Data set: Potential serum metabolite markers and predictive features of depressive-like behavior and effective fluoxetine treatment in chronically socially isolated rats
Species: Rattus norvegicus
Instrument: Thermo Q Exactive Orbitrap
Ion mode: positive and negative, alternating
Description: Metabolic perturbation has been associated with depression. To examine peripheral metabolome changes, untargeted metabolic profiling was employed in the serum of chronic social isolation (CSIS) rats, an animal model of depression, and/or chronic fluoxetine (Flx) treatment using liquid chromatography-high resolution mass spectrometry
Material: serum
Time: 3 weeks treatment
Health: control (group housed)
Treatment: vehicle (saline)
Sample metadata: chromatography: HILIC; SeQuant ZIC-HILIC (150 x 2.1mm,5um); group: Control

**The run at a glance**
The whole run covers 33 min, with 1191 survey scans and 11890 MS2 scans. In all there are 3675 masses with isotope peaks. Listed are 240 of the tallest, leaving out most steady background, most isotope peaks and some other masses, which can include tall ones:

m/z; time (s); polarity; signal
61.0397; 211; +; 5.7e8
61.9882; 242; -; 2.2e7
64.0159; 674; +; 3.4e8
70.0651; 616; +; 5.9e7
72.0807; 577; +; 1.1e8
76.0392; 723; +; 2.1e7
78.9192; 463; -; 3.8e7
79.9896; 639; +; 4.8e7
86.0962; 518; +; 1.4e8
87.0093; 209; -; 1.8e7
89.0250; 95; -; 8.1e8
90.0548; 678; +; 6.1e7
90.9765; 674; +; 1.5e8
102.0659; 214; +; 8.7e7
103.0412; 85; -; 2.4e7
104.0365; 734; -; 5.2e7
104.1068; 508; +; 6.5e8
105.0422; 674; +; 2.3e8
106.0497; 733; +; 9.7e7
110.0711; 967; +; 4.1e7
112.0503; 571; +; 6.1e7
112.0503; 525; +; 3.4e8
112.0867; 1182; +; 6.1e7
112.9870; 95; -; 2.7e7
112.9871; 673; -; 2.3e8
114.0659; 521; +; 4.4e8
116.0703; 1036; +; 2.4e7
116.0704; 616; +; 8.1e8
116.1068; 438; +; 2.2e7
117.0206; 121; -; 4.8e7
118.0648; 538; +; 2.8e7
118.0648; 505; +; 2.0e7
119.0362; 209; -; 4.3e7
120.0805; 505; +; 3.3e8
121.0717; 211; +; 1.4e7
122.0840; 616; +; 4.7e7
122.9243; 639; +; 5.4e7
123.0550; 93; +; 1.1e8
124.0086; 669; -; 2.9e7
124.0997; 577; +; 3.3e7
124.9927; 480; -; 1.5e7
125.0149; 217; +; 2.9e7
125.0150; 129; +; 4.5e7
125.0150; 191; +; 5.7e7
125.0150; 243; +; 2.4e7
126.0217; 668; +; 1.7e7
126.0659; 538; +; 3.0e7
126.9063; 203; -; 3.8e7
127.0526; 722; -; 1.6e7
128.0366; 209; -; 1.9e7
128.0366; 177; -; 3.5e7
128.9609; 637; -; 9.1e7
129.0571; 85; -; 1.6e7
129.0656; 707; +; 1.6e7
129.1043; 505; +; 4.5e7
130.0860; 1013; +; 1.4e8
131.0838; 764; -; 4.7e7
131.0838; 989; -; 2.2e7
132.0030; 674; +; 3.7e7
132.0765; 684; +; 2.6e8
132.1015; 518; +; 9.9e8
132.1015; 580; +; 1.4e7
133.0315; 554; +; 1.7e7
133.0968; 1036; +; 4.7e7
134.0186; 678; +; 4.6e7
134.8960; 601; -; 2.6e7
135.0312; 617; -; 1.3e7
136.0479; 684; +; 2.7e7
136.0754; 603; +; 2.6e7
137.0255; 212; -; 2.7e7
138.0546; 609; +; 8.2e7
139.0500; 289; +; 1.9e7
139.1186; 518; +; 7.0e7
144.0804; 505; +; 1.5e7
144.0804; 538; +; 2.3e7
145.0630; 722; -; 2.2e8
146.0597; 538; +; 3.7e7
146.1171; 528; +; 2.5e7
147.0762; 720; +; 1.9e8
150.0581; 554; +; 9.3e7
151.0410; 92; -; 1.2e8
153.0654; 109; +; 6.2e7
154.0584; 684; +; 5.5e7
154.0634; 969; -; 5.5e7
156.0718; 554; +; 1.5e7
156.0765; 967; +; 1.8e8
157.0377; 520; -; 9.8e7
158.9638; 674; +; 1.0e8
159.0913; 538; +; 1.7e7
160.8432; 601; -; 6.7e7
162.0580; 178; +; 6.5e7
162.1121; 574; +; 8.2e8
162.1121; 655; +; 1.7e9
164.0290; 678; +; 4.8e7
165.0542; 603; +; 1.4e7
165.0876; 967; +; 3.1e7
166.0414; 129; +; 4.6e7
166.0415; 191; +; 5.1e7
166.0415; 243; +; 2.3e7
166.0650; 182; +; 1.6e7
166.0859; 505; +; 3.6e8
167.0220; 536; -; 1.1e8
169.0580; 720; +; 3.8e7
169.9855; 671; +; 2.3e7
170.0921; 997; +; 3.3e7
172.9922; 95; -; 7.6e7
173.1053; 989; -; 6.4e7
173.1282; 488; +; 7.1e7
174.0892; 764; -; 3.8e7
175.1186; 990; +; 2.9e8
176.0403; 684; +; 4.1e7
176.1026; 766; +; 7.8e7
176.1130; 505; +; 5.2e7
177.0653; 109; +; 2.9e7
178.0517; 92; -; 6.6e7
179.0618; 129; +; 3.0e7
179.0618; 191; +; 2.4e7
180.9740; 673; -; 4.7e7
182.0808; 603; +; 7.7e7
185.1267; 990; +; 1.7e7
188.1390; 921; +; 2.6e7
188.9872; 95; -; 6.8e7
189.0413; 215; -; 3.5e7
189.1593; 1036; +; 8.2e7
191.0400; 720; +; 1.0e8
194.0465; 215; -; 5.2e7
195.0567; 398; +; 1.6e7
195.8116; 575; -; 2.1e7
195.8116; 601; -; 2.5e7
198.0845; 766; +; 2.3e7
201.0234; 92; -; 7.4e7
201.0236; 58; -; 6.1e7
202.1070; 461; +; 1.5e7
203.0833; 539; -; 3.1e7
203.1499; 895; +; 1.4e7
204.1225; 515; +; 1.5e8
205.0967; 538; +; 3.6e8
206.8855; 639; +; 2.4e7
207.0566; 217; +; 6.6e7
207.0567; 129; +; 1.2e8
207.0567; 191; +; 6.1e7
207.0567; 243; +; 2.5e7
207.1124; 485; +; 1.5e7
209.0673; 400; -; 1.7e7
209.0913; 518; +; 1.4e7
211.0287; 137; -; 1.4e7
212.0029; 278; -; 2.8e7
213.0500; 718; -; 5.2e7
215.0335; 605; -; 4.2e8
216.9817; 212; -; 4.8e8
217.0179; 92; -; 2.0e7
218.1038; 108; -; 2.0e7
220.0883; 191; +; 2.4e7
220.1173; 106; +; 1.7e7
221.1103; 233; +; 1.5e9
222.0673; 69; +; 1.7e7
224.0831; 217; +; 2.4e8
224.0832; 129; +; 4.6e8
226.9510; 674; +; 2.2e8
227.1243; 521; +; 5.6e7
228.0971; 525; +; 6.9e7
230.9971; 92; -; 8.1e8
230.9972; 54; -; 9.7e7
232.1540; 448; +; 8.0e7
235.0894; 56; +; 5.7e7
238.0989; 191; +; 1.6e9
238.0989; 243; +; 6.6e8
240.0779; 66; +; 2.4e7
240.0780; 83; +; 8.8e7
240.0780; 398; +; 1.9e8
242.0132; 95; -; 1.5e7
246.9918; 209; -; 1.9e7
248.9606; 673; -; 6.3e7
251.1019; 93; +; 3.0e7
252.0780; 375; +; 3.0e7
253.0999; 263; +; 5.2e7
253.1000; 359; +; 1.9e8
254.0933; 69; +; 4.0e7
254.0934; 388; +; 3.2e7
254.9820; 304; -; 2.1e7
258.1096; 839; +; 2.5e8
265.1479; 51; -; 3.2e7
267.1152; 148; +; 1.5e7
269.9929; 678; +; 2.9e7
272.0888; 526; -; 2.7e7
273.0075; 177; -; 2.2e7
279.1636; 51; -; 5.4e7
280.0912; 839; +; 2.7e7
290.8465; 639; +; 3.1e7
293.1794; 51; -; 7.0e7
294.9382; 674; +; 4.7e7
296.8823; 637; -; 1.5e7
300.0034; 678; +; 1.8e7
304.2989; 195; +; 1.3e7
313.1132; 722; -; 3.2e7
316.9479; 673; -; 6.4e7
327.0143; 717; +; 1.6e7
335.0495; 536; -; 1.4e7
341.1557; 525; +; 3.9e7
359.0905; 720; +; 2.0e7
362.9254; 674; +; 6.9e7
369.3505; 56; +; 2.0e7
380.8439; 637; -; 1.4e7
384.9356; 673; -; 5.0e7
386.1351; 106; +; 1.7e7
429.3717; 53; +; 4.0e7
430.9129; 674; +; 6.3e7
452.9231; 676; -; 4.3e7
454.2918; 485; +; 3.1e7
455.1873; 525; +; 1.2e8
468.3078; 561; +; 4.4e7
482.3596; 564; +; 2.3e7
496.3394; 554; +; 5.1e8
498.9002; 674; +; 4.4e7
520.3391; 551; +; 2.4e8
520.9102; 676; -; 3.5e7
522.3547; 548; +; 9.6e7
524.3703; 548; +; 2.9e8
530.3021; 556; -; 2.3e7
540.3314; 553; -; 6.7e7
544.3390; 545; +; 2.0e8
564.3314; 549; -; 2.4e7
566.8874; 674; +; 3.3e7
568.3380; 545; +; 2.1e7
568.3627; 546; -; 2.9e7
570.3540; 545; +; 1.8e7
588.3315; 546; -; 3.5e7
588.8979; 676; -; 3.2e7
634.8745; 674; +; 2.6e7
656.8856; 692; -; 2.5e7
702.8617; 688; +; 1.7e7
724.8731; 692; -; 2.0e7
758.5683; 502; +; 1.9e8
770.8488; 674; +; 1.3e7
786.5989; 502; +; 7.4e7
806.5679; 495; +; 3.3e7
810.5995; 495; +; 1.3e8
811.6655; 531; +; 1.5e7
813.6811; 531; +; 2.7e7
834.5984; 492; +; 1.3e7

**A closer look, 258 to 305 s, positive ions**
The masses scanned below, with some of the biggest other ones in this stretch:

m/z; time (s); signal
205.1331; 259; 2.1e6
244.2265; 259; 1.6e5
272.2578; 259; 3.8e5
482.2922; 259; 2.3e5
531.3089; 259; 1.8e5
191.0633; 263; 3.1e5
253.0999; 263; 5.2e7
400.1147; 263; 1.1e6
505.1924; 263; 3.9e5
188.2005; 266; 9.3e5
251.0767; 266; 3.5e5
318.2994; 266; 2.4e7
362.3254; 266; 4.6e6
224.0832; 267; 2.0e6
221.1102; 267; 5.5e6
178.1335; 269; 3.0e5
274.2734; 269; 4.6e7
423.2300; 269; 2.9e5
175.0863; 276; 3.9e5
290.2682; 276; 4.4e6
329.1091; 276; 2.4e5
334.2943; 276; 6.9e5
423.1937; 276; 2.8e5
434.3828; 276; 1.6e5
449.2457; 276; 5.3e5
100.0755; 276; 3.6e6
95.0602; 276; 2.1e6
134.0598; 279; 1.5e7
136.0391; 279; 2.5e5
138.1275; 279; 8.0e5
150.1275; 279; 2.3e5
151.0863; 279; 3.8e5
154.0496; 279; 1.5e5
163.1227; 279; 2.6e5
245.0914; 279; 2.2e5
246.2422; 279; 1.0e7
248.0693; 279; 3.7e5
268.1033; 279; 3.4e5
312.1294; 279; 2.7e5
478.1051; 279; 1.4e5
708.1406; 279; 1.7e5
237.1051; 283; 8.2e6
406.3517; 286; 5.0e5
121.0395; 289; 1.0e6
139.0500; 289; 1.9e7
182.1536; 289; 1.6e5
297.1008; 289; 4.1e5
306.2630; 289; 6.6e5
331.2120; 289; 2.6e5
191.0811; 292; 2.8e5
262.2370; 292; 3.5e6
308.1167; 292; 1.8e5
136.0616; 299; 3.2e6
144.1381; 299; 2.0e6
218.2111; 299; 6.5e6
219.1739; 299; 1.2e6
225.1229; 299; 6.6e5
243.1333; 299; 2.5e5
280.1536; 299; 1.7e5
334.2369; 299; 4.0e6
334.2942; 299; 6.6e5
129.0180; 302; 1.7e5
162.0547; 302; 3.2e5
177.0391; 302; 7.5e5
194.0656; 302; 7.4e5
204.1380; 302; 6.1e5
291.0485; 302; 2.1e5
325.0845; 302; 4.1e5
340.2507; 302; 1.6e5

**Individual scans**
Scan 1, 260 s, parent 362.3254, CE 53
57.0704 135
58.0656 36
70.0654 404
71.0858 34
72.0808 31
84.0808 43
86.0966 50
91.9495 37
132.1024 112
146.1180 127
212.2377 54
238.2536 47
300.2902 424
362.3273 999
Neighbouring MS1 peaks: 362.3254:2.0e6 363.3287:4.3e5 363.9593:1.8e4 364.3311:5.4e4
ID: Composition C20H44NO4+; not identified further. Likely class: Organonitrogen compounds.
Fragment ions:
m/z 57.0704 C4H9+
m/z 58.0656 C3H8N+
m/z 70.0654 C4H8N+
m/z 71.0858 C5H11+
m/z 72.0808 C4H10N+
m/z 84.0808 C5H10N+
m/z 86.0966 C5H12N+
m/z 132.1024 C6H14NO2+
m/z 146.1180 C7H16NO2+
m/z 212.2377 C14H30N+
m/z 300.2902 C18H38NO2+ loss of C2H6O2
m/z 362.3273 precursor

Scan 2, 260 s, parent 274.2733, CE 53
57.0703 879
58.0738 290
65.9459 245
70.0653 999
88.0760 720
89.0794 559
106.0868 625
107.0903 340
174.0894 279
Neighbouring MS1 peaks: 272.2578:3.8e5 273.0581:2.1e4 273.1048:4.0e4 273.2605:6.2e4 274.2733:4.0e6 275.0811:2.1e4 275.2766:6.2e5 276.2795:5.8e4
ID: Tentatively Lauryldiethanolamine, CCCCCCCCCCCCN(CCO)CCO or a related isomer (C16H35NO2, [M+H]+).
Fragment ions:
m/z 57.0703 C4H9+
m/z 70.0653 C4H8N+
m/z 88.0760 C4H10NO+
m/z 106.0868 C4H12NO2+

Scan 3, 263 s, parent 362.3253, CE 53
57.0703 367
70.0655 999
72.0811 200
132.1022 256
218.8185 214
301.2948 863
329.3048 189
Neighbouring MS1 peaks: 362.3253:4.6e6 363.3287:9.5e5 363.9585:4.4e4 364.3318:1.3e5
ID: Tentatively CCCCCCCCCCCCN(CCOCCO)CCOCCO or a related isomer (C20H43NO4, [M+H]+). Likely class: Organonitrogen compounds. A better scan would help confirm this.
Fragment ions:
m/z 57.0703 C4H9+
m/z 70.0655 C4H8N+
m/z 72.0811 C4H10N+
m/z 132.1022 C6H14NO2+

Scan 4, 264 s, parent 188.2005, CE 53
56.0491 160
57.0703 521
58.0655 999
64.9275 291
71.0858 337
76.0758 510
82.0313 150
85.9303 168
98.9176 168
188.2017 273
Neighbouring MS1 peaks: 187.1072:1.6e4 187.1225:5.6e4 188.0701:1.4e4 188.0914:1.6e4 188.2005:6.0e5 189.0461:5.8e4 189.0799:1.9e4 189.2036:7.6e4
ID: Likely formula C11H25NO ([M+H]+, ion C11H26NO+).
Fragment ions:
m/z 56.0491 C3H6N+
m/z 57.0703 C4H9+
m/z 58.0655 C3H8N+
m/z 71.0858 C5H11+
m/z 76.0758 C3H10NO+
m/z 188.2017 precursor

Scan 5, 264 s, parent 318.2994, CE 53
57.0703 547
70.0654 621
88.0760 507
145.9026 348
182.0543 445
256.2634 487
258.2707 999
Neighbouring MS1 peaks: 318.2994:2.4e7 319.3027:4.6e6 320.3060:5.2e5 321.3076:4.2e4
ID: Composition C18H40NO3+; not identified further.
Fragment ions:
m/z 57.0703 C4H9+
m/z 256.2634 C16H34NO+ loss of C2H6O2

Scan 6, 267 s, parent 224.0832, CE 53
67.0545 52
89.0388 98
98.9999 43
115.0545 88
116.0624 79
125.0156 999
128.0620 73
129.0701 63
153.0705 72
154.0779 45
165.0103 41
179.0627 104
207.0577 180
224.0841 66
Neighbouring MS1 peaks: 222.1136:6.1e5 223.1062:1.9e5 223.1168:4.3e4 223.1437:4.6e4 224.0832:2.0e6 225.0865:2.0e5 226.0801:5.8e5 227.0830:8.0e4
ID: Formula C12H14ClNO, ion [M+H]+. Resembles Norketamine (NC1(c2ccccc2Cl)CCCCC1=O) but not peak for peak; possibly an isomer.
Fragment ions:
m/z 67.0545 C5H7+
m/z 115.0545 C9H7+
m/z 125.0156 C7H6Cl+ loss of C5H9NO
m/z 129.0701 C10H9+ loss of C2H6ClNO
m/z 165.0103 C9H6ClO+ loss of C3H9N
m/z 179.0627 C11H12Cl+ loss of CH3NO
m/z 207.0577 C12H12ClO+ loss of NH3
m/z 224.0841 precursor

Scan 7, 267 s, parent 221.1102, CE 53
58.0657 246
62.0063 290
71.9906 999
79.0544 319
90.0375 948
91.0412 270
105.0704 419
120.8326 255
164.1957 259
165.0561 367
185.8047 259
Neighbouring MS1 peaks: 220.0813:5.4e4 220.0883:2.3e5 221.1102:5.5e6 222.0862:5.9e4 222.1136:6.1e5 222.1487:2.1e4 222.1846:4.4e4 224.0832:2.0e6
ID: Composition C12H17N2S+; not identified further. Likely class: Benzene and substituted derivatives.
Fragment ions:
m/z 58.0657 C3H8N+
m/z 62.0063 CH4NS+
m/z 71.9906 C2H2NS+
m/z 79.0544 C6H7+
m/z 90.0375 C3H8NS+
m/z 105.0704 C8H9+

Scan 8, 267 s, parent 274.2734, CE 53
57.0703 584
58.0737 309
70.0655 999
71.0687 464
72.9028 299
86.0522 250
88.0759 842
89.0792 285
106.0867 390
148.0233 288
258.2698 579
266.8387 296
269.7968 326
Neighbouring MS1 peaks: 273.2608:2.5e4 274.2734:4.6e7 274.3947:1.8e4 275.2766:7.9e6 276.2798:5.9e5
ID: Composition C16H36NO2+; not identified further. Some main peaks are unassigned, so the spectrum may be mixed.

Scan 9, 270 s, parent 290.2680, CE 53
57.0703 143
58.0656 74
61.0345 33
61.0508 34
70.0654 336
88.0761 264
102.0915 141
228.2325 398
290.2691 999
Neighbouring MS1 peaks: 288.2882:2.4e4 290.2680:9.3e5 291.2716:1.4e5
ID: Composition C16H36NO3+; not identified further.
Fragment ions:
m/z 57.0703 C4H9+
m/z 58.0656 C3H8N+
m/z 70.0654 C4H8N+
m/z 88.0761 C4H10NO+
m/z 102.0915 C5H12NO+
m/z 228.2325 C14H30NO+ loss of C2H6O2
m/z 290.2691 precursor

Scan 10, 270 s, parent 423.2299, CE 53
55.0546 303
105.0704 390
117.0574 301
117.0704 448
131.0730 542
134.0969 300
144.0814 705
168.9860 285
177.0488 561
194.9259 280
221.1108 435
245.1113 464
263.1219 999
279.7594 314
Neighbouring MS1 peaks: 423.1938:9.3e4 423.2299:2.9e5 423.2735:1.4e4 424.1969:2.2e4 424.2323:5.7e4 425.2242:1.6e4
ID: Tentative formulas, best first: C22H35N2O4S+, score 0.69. The first would be C22H34N2O4S as [M+H]+. Under C22H35N2O4S+: assigned ions: 263.1219 C14H19N2OS+, 245.1113 C14H17N2S+, 221.1108 C12H17N2S+, 177.0488 C9H9N2S+, 144.0814 C10H10N+, 134.0969 C9H12N+, 117.0704 C9H9+, 105.0704 C8H9+, 55.0546 C4H7+.

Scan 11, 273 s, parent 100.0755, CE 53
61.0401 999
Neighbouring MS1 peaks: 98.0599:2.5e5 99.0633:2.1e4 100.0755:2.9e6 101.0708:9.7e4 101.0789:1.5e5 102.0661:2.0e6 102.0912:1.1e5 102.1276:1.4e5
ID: Tentative composition C5H10NO+. Some main peaks are unassigned, so the spectrum may be mixed.

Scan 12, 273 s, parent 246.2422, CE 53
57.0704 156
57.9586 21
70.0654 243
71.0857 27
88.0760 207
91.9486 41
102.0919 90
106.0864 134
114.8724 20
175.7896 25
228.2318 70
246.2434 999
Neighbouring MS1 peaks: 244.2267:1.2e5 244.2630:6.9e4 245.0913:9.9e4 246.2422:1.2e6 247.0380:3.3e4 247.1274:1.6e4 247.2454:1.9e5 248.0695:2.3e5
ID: Composition C14H32NO2+; not identified further.
Fragment ions:
m/z 57.0704 C4H9+
m/z 71.0857 C5H11+
m/z 246.2434 precursor

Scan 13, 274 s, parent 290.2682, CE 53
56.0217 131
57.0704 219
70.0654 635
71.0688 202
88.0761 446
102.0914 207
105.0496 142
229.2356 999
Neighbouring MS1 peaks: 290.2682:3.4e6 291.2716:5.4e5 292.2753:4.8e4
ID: Tentative composition C16H36NO3+.
Fragment ions:
m/z 57.0704 C4H9+

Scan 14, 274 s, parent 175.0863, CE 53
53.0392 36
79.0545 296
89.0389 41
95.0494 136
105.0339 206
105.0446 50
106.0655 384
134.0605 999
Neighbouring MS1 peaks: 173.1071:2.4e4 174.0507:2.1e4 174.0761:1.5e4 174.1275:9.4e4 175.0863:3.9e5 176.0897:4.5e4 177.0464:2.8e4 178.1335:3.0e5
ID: Composition C10H11N2O+; not identified further.
Fragment ions:
m/z 79.0545 C6H7+ loss of C4H4N2O
m/z 89.0389 C7H5+ loss of C3H6N2O
m/z 95.0494 C6H7O+ loss of C4H4N2
m/z 105.0339 C7H5O+ loss of C3H6N2
m/z 105.0446 C6H5N2+ loss of C4H6O
m/z 106.0655 C7H8N+ loss of C3H3NO
m/z 134.0605 C8H8NO+ loss of C2H3N

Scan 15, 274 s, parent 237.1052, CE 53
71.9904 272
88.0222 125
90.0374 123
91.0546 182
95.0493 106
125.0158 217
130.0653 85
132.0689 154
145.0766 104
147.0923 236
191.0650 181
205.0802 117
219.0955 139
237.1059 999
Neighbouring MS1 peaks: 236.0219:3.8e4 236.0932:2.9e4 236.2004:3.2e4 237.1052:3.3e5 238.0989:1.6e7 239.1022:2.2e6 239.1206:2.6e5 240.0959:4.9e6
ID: Likely formula C12H16N2OS ([M+H]+, ion C12H17N2OS+). Likely class: Benzene and substituted derivatives.
Fragment ions:
m/z 71.9904 C2H2NS+
m/z 88.0222 C3H6NS+
m/z 90.0374 C3H8NS+
m/z 91.0546 C7H7+
m/z 95.0493 C6H7O+
m/z 130.0653 C9H8N+
m/z 132.0689 C8H8N2+•
m/z 145.0766 C9H9N2+ loss of C3H8OS
m/z 147.0923 C9H11N2+ loss of C3H6OS
m/z 191.0650 C10H11N2S+ loss of C2H6O
m/z 205.0802 C11H13N2S+ loss of CH4O
m/z 219.0955 C12H15N2S+ loss of H2O
m/z 237.1059 precursor
Candidates for C12H16N2OS [M+H]+, with the chance of each:
28% 4-(5,6-dihydro-4H-1,3-thiazin-2-ylamino)-3,5-dimethylphenol, Cc1cc(O)cc(C)c1NC1=NCCCS1
6% Cc1cccc(CO)c1NC1=NCCCS1 (in silico)
66% something else

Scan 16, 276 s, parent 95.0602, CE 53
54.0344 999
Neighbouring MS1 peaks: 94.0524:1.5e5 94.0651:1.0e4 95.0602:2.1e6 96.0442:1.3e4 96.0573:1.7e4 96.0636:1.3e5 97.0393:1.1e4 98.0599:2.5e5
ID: Composition C5H7N2+; not identified further. May be an in-source fragment.
Fragment ions:
m/z 54.0344 C3H4N+ loss of C2H3N

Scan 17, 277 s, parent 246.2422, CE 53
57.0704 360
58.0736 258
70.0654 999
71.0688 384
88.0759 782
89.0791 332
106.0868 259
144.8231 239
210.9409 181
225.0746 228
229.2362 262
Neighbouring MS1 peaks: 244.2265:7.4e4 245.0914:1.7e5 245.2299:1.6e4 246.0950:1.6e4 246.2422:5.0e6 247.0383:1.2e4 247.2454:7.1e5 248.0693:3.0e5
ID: Composition C14H32NO2+; not identified further.
Fragment ions:
m/z 57.0704 C4H9+
m/z 70.0654 C4H8N+
m/z 88.0759 C4H10NO+
m/z 106.0868 C4H12NO2+

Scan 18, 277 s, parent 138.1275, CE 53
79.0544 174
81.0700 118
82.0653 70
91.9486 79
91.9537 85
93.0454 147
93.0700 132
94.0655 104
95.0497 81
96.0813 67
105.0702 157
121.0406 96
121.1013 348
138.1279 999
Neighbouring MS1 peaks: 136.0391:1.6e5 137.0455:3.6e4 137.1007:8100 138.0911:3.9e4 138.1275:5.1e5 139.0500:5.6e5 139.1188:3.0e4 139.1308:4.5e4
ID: Composition C9H16N+; not identified further.
Fragment ions:
m/z 79.0544 C6H7+ loss of C3H9N
m/z 81.0700 C6H9+ loss of C3H7N
m/z 82.0653 C5H8N+ loss of C4H8
m/z 93.0700 C7H9+ loss of C2H7N
m/z 94.0655 C6H8N+ loss of C3H8
m/z 96.0813 C6H10N+ loss of C3H6
m/z 121.1013 C9H13+ loss of NH3
m/z 138.1279 precursor

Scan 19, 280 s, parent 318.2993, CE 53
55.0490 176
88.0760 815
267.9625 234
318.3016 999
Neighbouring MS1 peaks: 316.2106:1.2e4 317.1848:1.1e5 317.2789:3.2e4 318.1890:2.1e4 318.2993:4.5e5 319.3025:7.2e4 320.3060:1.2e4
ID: Tentative composition C18H40NO3+.
Fragment ions:
m/z 88.0760 C4H10NO+
m/z 318.3016 precursor

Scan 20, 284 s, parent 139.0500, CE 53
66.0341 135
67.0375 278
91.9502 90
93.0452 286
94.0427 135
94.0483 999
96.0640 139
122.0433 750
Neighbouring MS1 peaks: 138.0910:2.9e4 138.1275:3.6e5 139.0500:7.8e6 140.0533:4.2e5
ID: Likely formula C6H6N2O2 ([M+H]+, ion C6H7N2O2+). Some main peaks are unassigned, so the spectrum may be mixed.

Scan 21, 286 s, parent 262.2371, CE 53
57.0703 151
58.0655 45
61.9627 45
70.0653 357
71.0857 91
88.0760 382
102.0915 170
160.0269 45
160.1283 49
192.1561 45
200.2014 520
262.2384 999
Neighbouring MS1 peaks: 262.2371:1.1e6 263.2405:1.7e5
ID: Composition C14H32NO3+; not identified further. Likely class: Organonitrogen compounds.
Fragment ions:
m/z 57.0703 C4H9+
m/z 58.0655 C3H8N+
m/z 70.0653 C4H8N+
m/z 71.0857 C5H11+
m/z 88.0760 C4H10NO+
m/z 102.0915 C5H12NO+
m/z 200.2014 C12H26NO+ loss of C2H6O2
m/z 262.2384 precursor

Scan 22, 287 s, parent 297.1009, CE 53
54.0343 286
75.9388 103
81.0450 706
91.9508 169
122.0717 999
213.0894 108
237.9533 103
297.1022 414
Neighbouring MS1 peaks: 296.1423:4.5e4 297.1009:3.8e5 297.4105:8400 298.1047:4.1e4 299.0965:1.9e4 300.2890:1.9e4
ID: Likely formula C12H16N4O3S ([M+H]+, ion C12H17N4O3S+).
Fragment ions:
m/z 54.0343 C3H4N+
m/z 81.0450 C4H5N2+
m/z 122.0717 C6H8N3+
m/z 213.0894 C12H11N3O+•
m/z 297.1022 precursor
Candidates for C12H16N4O3S [M+H]+, with the chance of each:
13% Cc1ncc(Cn2c(C)c(C(O)CO)sc2=O)c(N)n1 (in silico)
87% something else

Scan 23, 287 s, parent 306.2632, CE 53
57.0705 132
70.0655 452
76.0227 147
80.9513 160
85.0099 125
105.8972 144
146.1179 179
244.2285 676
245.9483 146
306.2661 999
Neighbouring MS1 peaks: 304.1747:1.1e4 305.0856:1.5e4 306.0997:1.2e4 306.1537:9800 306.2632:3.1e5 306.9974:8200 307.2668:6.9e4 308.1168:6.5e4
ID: Likely formula C16H35NO4 ([M+H]+, ion C16H36NO4+).
Fragment ions:
m/z 57.0705 C4H9+
m/z 70.0655 C4H8N+
m/z 146.1179 C7H16NO2+
m/z 244.2285 C14H30NO2+ loss of C2H6O2
m/z 306.2661 precursor
Candidates for C16H35NO4 [M+H]+, with the chance of each:
48% 2-[2-[2-(2-hydroxyethoxy)ethyl-octylamino]ethoxy]ethanol, CCCCCCCCN(CCOCCO)CCOCCO
52% something else

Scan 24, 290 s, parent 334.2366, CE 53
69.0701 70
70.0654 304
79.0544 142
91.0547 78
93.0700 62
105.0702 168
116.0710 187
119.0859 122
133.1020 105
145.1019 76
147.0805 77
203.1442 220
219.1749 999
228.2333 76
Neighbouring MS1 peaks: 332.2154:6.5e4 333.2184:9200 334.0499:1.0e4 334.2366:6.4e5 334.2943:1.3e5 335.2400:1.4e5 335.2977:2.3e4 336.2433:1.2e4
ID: Tentative composition C20H32NO3+.
Fragment ions:
m/z 69.0701 C5H9+
m/z 70.0654 C4H8N+
m/z 79.0544 C6H7+
m/z 91.0547 C7H7+
m/z 93.0700 C7H9+
m/z 105.0702 C8H9+
m/z 116.0710 C5H10NO2+
m/z 119.0859 C9H11+
m/z 133.1020 C10H13+
m/z 145.1019 C11H13+
m/z 147.0805 C10H11O+
m/z 203.1442 C14H19O+
m/z 219.1749 C15H23O+

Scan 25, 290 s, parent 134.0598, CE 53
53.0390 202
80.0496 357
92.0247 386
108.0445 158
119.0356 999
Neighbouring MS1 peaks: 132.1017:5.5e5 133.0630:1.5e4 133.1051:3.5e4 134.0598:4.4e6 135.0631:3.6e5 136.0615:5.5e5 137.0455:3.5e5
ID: Tentative composition C8H8NO+.

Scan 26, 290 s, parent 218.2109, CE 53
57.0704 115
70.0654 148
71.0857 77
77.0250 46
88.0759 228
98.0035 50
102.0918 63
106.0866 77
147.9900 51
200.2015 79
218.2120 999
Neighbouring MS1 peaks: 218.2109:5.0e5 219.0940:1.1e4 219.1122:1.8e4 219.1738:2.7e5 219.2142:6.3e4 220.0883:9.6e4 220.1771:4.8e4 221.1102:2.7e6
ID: [M+H]+ of C12H27NO2; best candidate, uncertain: 2-[2-hydroxyethyl(octyl)amino]ethanol, CCCCCCCCN(CCO)CCO.
Fragment ions:
m/z 57.0704 C4H9+
m/z 70.0654 C4H8N+
m/z 71.0857 C5H11+
m/z 88.0759 C4H10NO+
m/z 102.0918 C5H12NO+
m/z 106.0866 C4H12NO2+
m/z 200.2015 C12H26NO+ loss of H2O
m/z 218.2120 precursor
Candidates, with the chance of each:
58% 2-[2-hydroxyethyl(octyl)amino]ethanol, CCCCCCCCN(CCO)CCO as [M+H]+
7% Dodecanoic acid, CCCCCCCCCCCC(=O)O as [M+NH4]+
35% something else

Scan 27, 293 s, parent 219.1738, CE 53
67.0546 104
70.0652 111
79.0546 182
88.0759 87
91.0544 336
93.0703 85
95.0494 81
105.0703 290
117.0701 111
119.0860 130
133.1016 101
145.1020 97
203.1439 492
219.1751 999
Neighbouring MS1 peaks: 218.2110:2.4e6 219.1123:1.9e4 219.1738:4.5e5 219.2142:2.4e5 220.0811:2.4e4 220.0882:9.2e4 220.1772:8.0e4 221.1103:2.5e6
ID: Level 4: C15H23O+.
Fragment ions:
m/z 67.0546 C5H7+
m/z 79.0546 C6H7+
m/z 91.0544 C7H7+
m/z 93.0703 C7H9+
m/z 95.0494 C6H7O+
m/z 105.0703 C8H9+
m/z 117.0701 C9H9+
m/z 119.0860 C9H11+
m/z 133.1016 C10H13+ loss of C5H10O
m/z 145.1020 C11H13+ loss of C4H10O
m/z 203.1439 C14H19O+ loss of CH4
m/z 219.1751 precursor

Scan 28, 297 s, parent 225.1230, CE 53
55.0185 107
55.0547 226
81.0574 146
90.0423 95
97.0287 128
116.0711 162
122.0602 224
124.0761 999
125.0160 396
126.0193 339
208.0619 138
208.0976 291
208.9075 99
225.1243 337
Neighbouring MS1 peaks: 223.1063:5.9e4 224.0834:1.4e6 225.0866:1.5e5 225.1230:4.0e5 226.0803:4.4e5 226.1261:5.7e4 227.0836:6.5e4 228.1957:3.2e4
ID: Composition C11H17N2O3+; not identified further.
Fragment ions:
m/z 55.0185 C3H3O+
m/z 55.0547 C4H7+
m/z 97.0287 C5H5O2+
m/z 116.0711 C5H10NO2+
m/z 122.0602 C7H8NO+
m/z 124.0761 C7H10NO+
m/z 126.0193 C5H4NO3+ loss of C6H13N
m/z 208.0976 C11H14NO3+ loss of NH3
m/z 225.1243 precursor

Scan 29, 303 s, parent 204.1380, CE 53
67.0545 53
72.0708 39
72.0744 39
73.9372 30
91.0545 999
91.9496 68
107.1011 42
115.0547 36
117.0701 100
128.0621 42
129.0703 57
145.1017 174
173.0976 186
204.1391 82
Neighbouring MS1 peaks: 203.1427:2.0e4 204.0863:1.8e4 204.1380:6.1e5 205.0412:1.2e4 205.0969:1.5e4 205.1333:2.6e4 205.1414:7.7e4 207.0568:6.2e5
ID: Composition C13H18NO+; not identified further.
Fragment ions:
m/z 67.0545 C5H7+
m/z 91.0545 C7H7+
m/z 117.0701 C9H9+ loss of C4H9NO
m/z 129.0703 C10H9+ loss of C3H9NO
m/z 145.1017 C11H13+ loss of C2H5NO
m/z 173.0976 C12H13O+ loss of CH5N
m/z 204.1391 precursor

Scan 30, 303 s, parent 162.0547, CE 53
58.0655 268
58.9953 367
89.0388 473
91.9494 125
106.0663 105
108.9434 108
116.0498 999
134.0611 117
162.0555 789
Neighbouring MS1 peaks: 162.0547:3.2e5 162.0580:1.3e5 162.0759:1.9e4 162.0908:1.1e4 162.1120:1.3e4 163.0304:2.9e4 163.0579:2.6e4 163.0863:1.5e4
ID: Likely formula C9H7NO2 ([M+H]+, ion C9H8NO2+).
Fragment ions:
m/z 89.0388 C7H5+ loss of C2H3NO2
m/z 106.0663 C7H8N+ loss of C2O2
m/z 116.0498 C8H6N+ loss of CH2O2
m/z 134.0611 C8H8NO+ loss of CO
m/z 162.0555 precursor
Candidates for C9H7NO2 [M+H]+, with the chance of each:
16% 2,8-Quinolinediol, O=c1ccc2cccc(O)c2[nH]1
6% 2,4-Quinolinediol, Oc1cc(O)c2ccccc2n1
5% 3-hydroxy-1H-quinolin-2-one, O=c1[nH]c2ccccc2cc1O
73% something else

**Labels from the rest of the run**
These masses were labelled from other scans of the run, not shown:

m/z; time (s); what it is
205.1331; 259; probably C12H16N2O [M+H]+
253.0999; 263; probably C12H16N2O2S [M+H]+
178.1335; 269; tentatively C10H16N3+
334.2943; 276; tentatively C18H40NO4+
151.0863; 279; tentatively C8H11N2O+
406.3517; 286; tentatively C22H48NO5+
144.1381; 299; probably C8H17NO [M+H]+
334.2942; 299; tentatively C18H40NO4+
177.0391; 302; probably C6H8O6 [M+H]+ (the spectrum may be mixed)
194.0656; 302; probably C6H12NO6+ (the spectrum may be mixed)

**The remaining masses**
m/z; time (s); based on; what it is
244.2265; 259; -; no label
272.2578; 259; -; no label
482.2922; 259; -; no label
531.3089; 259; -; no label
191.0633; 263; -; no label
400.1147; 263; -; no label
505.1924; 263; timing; probably [2M+H]+ of the molecule that gives 253.0999 (C12H16N2O2S)
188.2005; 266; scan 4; probably C11H25NO [M+H]+
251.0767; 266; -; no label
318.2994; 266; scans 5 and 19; C18H40NO3+
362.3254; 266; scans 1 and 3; tentatively CCCCCCCCCCCCN(CCOCCO)CCOCCO or an isomer, C20H43NO4 [M+H]+, usually a lab contaminant
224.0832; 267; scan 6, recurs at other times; tentatively Norketamine or an isomer, C12H14ClNO [M+H]+ (perhaps background, or a peak's tail)
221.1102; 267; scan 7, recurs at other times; C12H17N2S+ (perhaps background, or a peak's tail)
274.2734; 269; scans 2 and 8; tentatively Lauryldiethanolamine or an isomer, C16H35NO2 [M+H]+, usually a lab contaminant
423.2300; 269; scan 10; no label
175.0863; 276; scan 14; C10H11N2O+
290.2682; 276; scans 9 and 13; C16H36NO3+
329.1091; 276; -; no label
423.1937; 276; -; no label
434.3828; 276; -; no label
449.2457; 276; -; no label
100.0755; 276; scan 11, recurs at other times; tentatively C5H10NO+ (the spectrum may be mixed) (perhaps background, or a peak's tail)
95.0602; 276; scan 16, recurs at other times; C5H7N2+ (perhaps background, or a peak's tail)
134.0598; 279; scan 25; tentatively C8H8NO+
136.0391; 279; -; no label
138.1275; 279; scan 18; C9H16N+
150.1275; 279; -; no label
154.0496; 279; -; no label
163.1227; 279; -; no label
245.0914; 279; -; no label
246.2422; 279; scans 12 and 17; C14H32NO2+
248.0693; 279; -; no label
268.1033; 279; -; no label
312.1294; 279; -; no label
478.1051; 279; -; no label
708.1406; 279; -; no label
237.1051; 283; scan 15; probably C12H16N2OS [M+H]+
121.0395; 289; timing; probably [M+H-H2O]+ of the molecule that gives 139.0500 (C6H6N2O2)
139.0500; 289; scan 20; probably C6H6N2O2 [M+H]+ (the spectrum may be mixed)
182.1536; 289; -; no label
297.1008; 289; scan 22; probably C12H16N4O3S [M+H]+
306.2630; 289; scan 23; probably C16H35NO4 [M+H]+
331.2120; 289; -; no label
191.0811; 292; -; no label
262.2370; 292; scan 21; C14H32NO3+
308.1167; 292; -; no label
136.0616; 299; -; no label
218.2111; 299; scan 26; tentatively 2-[2-hydroxyethyl(octyl)amino]ethanol, C12H27NO2 [M+H]+, usually a lab contaminant
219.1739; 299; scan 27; C15H23O+
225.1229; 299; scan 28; C11H17N2O3+
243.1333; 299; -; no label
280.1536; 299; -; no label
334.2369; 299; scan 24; tentatively C20H32NO3+
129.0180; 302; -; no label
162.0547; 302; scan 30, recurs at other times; probably C9H7NO2 [M+H]+ (perhaps background, or a peak's tail)
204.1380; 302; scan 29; C13H18NO+
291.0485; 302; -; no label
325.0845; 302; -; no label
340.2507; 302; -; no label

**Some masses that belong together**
- At 263 s, 2 masses probably come from one molecule, C12H16N2O2S: 253.0999 [M+H]+ and 505.1924 [2M+H]+.
- At 289 s, 2 masses probably come from one molecule, C6H6N2O2: 139.0500 [M+H]+ and 121.0395 [M+H-H2O]+.